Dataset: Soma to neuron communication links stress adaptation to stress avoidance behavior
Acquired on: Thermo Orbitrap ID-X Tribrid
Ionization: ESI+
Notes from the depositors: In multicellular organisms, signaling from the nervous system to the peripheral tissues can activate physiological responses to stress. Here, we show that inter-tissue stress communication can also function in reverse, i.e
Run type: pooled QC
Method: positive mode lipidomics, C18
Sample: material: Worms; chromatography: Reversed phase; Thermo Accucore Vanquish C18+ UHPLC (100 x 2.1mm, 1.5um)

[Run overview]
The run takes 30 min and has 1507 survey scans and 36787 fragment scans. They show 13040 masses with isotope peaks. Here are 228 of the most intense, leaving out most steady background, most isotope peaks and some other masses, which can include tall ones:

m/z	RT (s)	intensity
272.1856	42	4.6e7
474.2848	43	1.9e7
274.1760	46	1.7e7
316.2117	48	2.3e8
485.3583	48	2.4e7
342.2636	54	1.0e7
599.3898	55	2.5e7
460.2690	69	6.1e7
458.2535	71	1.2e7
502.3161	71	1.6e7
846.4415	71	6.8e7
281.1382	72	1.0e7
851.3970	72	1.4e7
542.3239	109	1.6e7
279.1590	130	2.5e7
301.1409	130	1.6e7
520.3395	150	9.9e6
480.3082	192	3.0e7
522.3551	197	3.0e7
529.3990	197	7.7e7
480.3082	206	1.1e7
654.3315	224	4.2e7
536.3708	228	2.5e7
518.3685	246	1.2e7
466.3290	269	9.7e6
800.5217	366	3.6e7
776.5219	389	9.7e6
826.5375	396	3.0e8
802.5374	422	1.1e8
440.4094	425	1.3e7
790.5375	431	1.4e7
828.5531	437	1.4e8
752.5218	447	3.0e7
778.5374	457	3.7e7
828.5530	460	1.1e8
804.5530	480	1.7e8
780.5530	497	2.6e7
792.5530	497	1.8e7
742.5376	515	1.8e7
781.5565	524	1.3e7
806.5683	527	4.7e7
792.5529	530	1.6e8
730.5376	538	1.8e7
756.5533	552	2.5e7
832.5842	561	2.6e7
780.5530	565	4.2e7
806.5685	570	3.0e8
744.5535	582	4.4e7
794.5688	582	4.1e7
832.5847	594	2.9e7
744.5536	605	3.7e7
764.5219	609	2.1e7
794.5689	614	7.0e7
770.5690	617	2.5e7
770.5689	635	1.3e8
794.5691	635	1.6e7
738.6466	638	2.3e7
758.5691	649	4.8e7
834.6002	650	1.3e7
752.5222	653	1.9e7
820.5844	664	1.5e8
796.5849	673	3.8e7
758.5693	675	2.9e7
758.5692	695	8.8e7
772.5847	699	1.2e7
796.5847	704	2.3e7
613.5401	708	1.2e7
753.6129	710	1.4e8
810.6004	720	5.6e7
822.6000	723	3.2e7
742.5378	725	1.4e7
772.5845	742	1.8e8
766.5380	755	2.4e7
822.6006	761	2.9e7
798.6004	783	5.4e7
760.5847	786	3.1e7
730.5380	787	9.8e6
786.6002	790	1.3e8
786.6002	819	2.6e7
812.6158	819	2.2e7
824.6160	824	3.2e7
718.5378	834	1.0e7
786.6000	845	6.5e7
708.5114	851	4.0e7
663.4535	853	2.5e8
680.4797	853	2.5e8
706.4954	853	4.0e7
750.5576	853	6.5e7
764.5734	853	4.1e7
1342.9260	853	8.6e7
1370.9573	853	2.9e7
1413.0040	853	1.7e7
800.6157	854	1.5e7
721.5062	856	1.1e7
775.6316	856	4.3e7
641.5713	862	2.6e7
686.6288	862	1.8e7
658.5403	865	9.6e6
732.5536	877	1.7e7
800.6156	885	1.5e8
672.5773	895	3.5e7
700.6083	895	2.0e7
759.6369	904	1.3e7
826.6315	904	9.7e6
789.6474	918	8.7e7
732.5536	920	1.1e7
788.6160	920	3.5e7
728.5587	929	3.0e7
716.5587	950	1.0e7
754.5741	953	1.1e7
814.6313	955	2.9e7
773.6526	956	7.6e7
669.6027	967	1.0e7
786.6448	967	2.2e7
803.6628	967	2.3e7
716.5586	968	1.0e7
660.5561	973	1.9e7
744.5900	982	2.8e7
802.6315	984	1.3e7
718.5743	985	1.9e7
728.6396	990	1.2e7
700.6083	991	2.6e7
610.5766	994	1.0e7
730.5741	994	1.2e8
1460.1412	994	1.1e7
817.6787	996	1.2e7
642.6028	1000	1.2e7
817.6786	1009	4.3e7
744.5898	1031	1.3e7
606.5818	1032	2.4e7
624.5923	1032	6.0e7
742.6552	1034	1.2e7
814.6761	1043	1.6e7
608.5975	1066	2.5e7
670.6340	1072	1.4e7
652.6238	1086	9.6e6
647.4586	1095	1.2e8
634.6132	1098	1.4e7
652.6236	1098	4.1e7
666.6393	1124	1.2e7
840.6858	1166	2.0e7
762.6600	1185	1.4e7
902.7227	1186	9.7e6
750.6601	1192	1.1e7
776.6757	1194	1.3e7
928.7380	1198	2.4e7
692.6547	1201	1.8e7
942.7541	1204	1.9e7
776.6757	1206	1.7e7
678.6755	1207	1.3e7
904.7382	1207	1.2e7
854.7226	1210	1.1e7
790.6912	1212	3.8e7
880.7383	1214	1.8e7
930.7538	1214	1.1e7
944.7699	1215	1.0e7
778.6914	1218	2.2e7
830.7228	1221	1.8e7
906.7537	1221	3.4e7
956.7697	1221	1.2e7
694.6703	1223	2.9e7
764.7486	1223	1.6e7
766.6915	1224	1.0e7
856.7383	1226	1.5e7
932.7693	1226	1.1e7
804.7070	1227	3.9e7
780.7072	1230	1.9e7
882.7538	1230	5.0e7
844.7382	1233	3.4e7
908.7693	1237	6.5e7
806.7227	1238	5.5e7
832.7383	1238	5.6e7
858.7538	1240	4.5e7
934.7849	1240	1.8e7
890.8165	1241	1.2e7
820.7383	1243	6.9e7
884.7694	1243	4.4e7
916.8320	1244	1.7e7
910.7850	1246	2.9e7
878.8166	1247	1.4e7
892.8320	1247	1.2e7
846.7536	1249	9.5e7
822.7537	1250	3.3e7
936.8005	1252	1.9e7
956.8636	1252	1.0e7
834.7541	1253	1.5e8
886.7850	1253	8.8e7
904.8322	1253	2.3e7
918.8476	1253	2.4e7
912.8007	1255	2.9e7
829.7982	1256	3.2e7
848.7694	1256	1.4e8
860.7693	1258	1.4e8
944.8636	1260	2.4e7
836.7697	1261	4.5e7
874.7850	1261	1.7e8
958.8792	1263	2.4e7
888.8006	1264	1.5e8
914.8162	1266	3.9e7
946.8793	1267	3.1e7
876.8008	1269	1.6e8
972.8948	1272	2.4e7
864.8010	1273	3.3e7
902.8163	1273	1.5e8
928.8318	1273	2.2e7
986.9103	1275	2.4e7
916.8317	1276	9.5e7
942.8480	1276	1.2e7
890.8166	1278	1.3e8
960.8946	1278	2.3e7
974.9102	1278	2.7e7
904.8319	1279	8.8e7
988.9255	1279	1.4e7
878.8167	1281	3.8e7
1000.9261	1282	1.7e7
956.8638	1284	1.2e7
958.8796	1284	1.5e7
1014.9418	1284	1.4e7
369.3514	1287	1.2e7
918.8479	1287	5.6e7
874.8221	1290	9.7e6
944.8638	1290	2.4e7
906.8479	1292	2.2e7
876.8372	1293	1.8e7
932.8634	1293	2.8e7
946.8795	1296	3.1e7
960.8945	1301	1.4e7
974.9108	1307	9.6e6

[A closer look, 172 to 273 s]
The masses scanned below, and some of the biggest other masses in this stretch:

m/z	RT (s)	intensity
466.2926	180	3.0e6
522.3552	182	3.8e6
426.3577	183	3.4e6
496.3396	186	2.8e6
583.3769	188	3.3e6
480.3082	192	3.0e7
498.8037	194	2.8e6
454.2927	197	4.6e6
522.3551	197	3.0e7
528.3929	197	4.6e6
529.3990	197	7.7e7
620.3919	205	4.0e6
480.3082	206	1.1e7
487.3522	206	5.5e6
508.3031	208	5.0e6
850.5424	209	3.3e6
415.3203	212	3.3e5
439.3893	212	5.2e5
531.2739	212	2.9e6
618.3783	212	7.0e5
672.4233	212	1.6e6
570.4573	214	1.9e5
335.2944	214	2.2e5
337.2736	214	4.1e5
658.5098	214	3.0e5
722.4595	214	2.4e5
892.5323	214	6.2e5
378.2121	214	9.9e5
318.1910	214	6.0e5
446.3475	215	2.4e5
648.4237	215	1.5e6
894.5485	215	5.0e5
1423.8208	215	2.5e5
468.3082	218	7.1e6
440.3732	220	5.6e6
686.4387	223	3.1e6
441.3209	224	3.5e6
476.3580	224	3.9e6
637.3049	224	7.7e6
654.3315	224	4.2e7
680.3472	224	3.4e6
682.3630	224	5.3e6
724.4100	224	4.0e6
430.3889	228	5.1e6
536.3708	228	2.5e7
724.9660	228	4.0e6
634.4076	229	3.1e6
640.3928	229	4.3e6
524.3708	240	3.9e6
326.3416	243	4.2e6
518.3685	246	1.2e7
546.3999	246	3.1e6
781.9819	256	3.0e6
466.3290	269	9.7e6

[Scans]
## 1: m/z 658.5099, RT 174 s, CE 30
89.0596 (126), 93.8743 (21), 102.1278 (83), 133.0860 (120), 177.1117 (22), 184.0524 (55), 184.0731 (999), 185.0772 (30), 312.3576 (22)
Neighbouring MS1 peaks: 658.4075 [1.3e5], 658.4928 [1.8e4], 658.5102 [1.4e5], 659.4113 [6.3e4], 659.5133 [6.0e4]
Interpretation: Small ions: 133.0860 C6H13O3+, 102.1278 C6H16N+, 89.0596 C4H9O2+. The spectrum may be mixed.

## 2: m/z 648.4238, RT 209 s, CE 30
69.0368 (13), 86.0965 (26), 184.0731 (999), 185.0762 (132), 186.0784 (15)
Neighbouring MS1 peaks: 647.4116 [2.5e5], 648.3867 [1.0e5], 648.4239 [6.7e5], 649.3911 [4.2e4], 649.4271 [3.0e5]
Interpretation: Ion formula probably C33H63NO9P+.
Assigned peaks:
- 184.0731 = C5H15NO4P+

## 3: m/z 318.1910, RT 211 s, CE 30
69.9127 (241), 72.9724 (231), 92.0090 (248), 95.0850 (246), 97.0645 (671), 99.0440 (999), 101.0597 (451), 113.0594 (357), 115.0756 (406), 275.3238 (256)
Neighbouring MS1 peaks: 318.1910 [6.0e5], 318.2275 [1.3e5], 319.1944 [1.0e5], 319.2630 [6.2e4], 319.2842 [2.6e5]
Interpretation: Ion formula probably C15H28NO6+. Confidence 0.87.
Assigned peaks:
- 115.0756 = C6H11O2+
- 113.0594 = C6H9O2+
- 101.0597 = C5H9O2+
- 99.0440 = C5H7O2+
- 97.0645 = C6H9O+
- 95.0850 = C7H11+

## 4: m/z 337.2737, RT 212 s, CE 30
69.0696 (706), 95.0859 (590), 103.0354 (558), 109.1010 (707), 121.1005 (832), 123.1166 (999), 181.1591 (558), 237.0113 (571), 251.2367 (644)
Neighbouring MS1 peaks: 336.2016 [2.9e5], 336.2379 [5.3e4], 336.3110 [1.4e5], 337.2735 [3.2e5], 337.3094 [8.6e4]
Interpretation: Composition C21H37O3+; not identified further. May be an in-source fragment. Confidence 0.91.
Assigned peaks:
- 251.2367 = C17H31O+ loss of C4H6O2
- 181.1591 = C12H21O+ loss of C9H16O2
- 123.1166 = C9H15+
- 121.1005 = C9H13+
- 109.1010 = C8H13+
- 95.0859 = C7H11+
- 69.0696 = C5H9+

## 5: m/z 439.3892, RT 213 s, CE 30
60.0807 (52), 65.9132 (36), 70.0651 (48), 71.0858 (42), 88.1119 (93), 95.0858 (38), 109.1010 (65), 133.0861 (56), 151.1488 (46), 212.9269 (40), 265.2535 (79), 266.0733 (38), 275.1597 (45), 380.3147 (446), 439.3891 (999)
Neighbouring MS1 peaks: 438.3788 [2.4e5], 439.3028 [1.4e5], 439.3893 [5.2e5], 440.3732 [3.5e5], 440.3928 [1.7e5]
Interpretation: Composition C26H51N2O3+; not identified further. Confidence 0.93.
Assigned peaks:
- 439.3891 = precursor
- 380.3147 = C23H42NO3+ loss of C3H9N
- 109.1010 = C8H13+
- 95.0858 = C7H11+
- 88.1119 = C5H14N+
- 71.0858 = C5H11+
- 70.0651 = C4H8N+
- 60.0807 = C3H10N+

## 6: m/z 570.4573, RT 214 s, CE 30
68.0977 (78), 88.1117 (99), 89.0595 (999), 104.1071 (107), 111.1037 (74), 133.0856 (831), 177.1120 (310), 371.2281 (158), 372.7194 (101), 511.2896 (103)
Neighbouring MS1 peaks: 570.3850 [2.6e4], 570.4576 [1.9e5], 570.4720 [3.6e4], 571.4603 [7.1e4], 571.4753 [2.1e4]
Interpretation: Likely formula C29H60O9 ([M+NH4]+, ion C29H64NO9+). Confidence 0.93. Likely class: Organooxygen compounds.
Possible structures for C29H60O9 [M+NH4]+ (probability):
- CCCCCCCCCCCC(C)OCCOCCOCCOCCOCCOCCOCCOCCO: 26%
- CCCCCCCCCCCCCOCCOCCOCCOCCOCCOCCOCCOCCO: 14%
- CCCCCCCCCCC(CC)OCCOCCOCCOCCOCCOCCOCCOCCO (in silico): 4%
- CCCCCCC(CCCCCC)OCCOCCOCCOCCOCCOCCOCCOCCO (in silico): 3%
- other: 53%
Assigned peaks:
- 177.1120 = C8H17O4+
- 133.0856 = C6H13O3+
- 89.0595 = C4H9O2+

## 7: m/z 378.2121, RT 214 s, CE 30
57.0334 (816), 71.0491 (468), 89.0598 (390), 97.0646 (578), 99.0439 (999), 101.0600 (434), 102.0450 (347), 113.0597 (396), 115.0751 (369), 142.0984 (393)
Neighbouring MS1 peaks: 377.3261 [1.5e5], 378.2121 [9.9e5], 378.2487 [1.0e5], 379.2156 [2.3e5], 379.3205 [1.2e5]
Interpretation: Composition C17H32NO8+; not identified further. Confidence 0.98.
Assigned peaks:
- 115.0751 = C6H11O2+
- 113.0597 = C6H9O2+
- 101.0600 = C5H9O2+
- 99.0439 = C5H7O2+
- 97.0646 = C6H9O+
- 89.0598 = C4H9O2+
- 71.0491 = C4H7O+
- 57.0334 = C3H5O+

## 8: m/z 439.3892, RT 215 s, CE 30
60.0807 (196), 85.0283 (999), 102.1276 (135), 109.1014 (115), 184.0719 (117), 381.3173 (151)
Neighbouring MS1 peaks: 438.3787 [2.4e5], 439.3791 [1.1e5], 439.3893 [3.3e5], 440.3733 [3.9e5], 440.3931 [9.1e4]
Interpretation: Ion formula probably C26H51N2O3+. Another ion of the same compound would help confirm this. Confidence 0.81.
Assigned peaks:
- 109.1014 = C8H13+
- 102.1276 = C6H16N+
- 85.0283 = C4H5O2+
- 60.0807 = C3H10N+

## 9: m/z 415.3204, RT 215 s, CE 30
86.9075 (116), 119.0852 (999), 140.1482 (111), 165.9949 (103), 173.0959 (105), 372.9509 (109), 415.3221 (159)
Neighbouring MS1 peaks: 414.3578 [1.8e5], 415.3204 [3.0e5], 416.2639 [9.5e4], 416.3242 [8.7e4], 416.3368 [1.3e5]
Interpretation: Ion formula probably C27H43O3+. Confidence 0.62.
Assigned peaks:
- 415.3221 = precursor
- 173.0959 = C12H13O+
- 119.0852 = C9H11+

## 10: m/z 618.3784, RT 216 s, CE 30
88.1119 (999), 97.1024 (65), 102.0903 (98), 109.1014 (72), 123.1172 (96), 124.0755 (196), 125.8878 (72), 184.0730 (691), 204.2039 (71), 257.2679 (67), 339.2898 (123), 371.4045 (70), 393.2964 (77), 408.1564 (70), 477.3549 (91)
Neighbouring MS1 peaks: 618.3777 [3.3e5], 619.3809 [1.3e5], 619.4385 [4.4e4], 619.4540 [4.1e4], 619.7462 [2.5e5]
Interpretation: Ion formula probably C31H57NO9P+. This scan alone may not settle the call. Confidence 0.67.
Assigned peaks:
- 184.0730 = C5H15NO4P+
- 124.0755 = C7H10NO+
- 123.1172 = C9H15+
- 109.1014 = C8H13+
- 102.0903 = C5H12NO+
- 88.1119 = C5H14N+

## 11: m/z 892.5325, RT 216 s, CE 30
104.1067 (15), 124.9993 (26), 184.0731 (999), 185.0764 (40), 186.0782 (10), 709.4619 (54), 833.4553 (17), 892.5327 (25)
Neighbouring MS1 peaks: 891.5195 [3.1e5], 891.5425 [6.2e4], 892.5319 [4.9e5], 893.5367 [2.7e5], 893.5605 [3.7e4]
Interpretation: Ion formula probably C46H80NNaO12P+. Another ion of the same compound would help confirm this. Confidence 0.69.

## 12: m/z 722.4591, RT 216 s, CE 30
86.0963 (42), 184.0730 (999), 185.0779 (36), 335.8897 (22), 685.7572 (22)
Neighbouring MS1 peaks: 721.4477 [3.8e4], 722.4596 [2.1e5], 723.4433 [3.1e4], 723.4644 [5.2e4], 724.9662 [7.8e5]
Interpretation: Tentatively the lipid PC 28:2;O3 (C36H68NO11P, [M+H]+). Confidence 0.69.
Assigned peaks:
- 184.0730 = C5H15NO4P+
- 86.0963 = C5H12N+

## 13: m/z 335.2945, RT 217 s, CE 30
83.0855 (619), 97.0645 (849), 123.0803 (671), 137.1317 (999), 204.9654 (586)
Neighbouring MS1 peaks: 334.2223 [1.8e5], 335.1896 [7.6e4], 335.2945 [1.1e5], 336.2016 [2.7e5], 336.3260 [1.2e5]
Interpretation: Ion formula probably C22H39O2+. Confidence 0.64. The spectrum may be mixed.
Assigned peaks:
- 137.1317 = C10H17+ loss of C12H22O2
- 123.0803 = C8H11O+
- 97.0645 = C6H9O+
- 83.0855 = C6H11+

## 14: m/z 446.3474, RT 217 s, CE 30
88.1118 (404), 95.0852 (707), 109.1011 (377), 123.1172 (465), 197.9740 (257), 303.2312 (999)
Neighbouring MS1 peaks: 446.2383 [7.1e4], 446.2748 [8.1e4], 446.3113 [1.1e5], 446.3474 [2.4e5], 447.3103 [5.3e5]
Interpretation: Ion formula probably C24H48NO6+. Another ion of the same compound would help confirm this. Confidence 0.72. The spectrum may be mixed.
Assigned peaks:
- 123.1172 = C9H15+
- 109.1011 = C8H13+
- 95.0852 = C7H11+
- 88.1118 = C5H14N+

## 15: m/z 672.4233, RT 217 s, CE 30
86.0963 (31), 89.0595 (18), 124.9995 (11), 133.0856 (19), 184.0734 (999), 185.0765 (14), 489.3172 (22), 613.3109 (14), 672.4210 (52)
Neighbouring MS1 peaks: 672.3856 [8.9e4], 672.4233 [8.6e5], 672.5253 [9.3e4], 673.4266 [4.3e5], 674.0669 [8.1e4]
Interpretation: Likely formula C35H62NO9P ([M+H]+, ion C35H63NO9P+). Confidence 0.85. Likely class: Glycerophospholipids.
Assigned peaks:
- 672.4210 = precursor
- 184.0734 = C5H15NO4P+

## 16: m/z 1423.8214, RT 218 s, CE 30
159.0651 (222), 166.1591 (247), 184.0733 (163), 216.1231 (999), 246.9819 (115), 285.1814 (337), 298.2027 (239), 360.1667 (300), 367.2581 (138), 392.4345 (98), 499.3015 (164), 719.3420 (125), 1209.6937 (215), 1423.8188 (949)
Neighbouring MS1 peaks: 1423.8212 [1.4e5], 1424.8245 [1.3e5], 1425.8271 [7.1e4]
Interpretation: Small ions: 166.1591 C11H20N+, 159.0651 C7H11O4+.

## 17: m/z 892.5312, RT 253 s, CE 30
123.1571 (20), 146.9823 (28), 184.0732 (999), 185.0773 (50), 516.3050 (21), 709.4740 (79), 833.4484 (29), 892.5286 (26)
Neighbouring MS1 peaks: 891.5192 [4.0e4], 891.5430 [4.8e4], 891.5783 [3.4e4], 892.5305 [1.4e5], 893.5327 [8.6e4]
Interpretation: Ion formula probably C46H80NNaO12P+. Another ion of the same compound would help confirm this. Confidence 0.79.

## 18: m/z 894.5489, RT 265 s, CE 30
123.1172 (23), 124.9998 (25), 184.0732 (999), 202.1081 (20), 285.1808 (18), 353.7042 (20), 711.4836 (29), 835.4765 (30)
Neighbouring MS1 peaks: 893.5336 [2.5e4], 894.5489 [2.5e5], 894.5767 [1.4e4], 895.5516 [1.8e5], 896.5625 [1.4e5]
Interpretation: Ion formula probably C48H81NO12P+. This scan alone may not settle the call. Confidence 0.74.
Assigned peaks:
- 184.0732 = C5H15NO4P+

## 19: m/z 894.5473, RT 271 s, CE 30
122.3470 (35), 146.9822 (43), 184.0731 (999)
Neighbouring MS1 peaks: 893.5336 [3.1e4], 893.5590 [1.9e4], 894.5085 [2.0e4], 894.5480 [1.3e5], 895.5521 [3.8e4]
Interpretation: Ion formula probably C48H81NO12P+. This scan alone may not settle the call. Confidence 0.74.
Assigned peaks:
- 184.0731 = C5H15NO4P+

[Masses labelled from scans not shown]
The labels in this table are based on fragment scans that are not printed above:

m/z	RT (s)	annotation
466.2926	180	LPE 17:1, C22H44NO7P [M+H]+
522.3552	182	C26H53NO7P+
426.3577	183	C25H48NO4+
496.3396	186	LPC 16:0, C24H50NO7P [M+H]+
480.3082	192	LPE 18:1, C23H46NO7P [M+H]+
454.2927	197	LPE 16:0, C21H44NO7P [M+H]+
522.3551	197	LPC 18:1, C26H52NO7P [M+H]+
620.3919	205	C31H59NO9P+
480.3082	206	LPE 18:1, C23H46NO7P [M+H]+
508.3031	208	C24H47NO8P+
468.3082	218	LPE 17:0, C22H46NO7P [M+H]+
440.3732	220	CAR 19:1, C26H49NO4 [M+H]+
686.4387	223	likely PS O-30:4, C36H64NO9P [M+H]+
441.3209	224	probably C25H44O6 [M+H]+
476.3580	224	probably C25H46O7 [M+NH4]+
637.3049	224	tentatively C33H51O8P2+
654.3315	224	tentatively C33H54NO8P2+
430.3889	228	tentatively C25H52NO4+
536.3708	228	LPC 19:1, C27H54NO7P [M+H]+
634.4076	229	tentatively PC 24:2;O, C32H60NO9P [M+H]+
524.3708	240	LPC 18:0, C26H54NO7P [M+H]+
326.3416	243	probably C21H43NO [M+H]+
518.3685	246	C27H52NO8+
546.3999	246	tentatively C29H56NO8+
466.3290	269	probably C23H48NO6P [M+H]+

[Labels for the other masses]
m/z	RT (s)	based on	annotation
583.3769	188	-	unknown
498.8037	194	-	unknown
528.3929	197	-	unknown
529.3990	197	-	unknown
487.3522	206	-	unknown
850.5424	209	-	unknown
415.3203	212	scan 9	tentatively C27H43O3+
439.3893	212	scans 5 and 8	C26H51N2O3+
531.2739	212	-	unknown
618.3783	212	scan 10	tentatively C31H57NO9P+
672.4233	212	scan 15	probably C35H62NO9P [M+H]+
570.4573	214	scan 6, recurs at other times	probably C29H60O9 [M+NH4]+ (perhaps background, or a peak's tail)
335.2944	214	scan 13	tentatively C22H39O2+ (the spectrum may be mixed)
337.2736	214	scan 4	C21H37O3+
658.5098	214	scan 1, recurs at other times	unknown (perhaps background, or a peak's tail)
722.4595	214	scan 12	tentatively PC 28:2;O3, C36H68NO11P [M+H]+
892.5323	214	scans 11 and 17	tentatively C46H80NNaO12P+
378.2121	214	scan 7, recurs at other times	C17H32NO8+ (perhaps background, or a peak's tail)
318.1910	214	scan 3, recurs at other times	tentatively C15H28NO6+ (perhaps background, or a peak's tail)
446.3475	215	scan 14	tentatively C24H48NO6+ (the spectrum may be mixed)
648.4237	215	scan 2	tentatively C33H63NO9P+
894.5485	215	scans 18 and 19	tentatively C48H81NO12P+
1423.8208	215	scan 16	unknown
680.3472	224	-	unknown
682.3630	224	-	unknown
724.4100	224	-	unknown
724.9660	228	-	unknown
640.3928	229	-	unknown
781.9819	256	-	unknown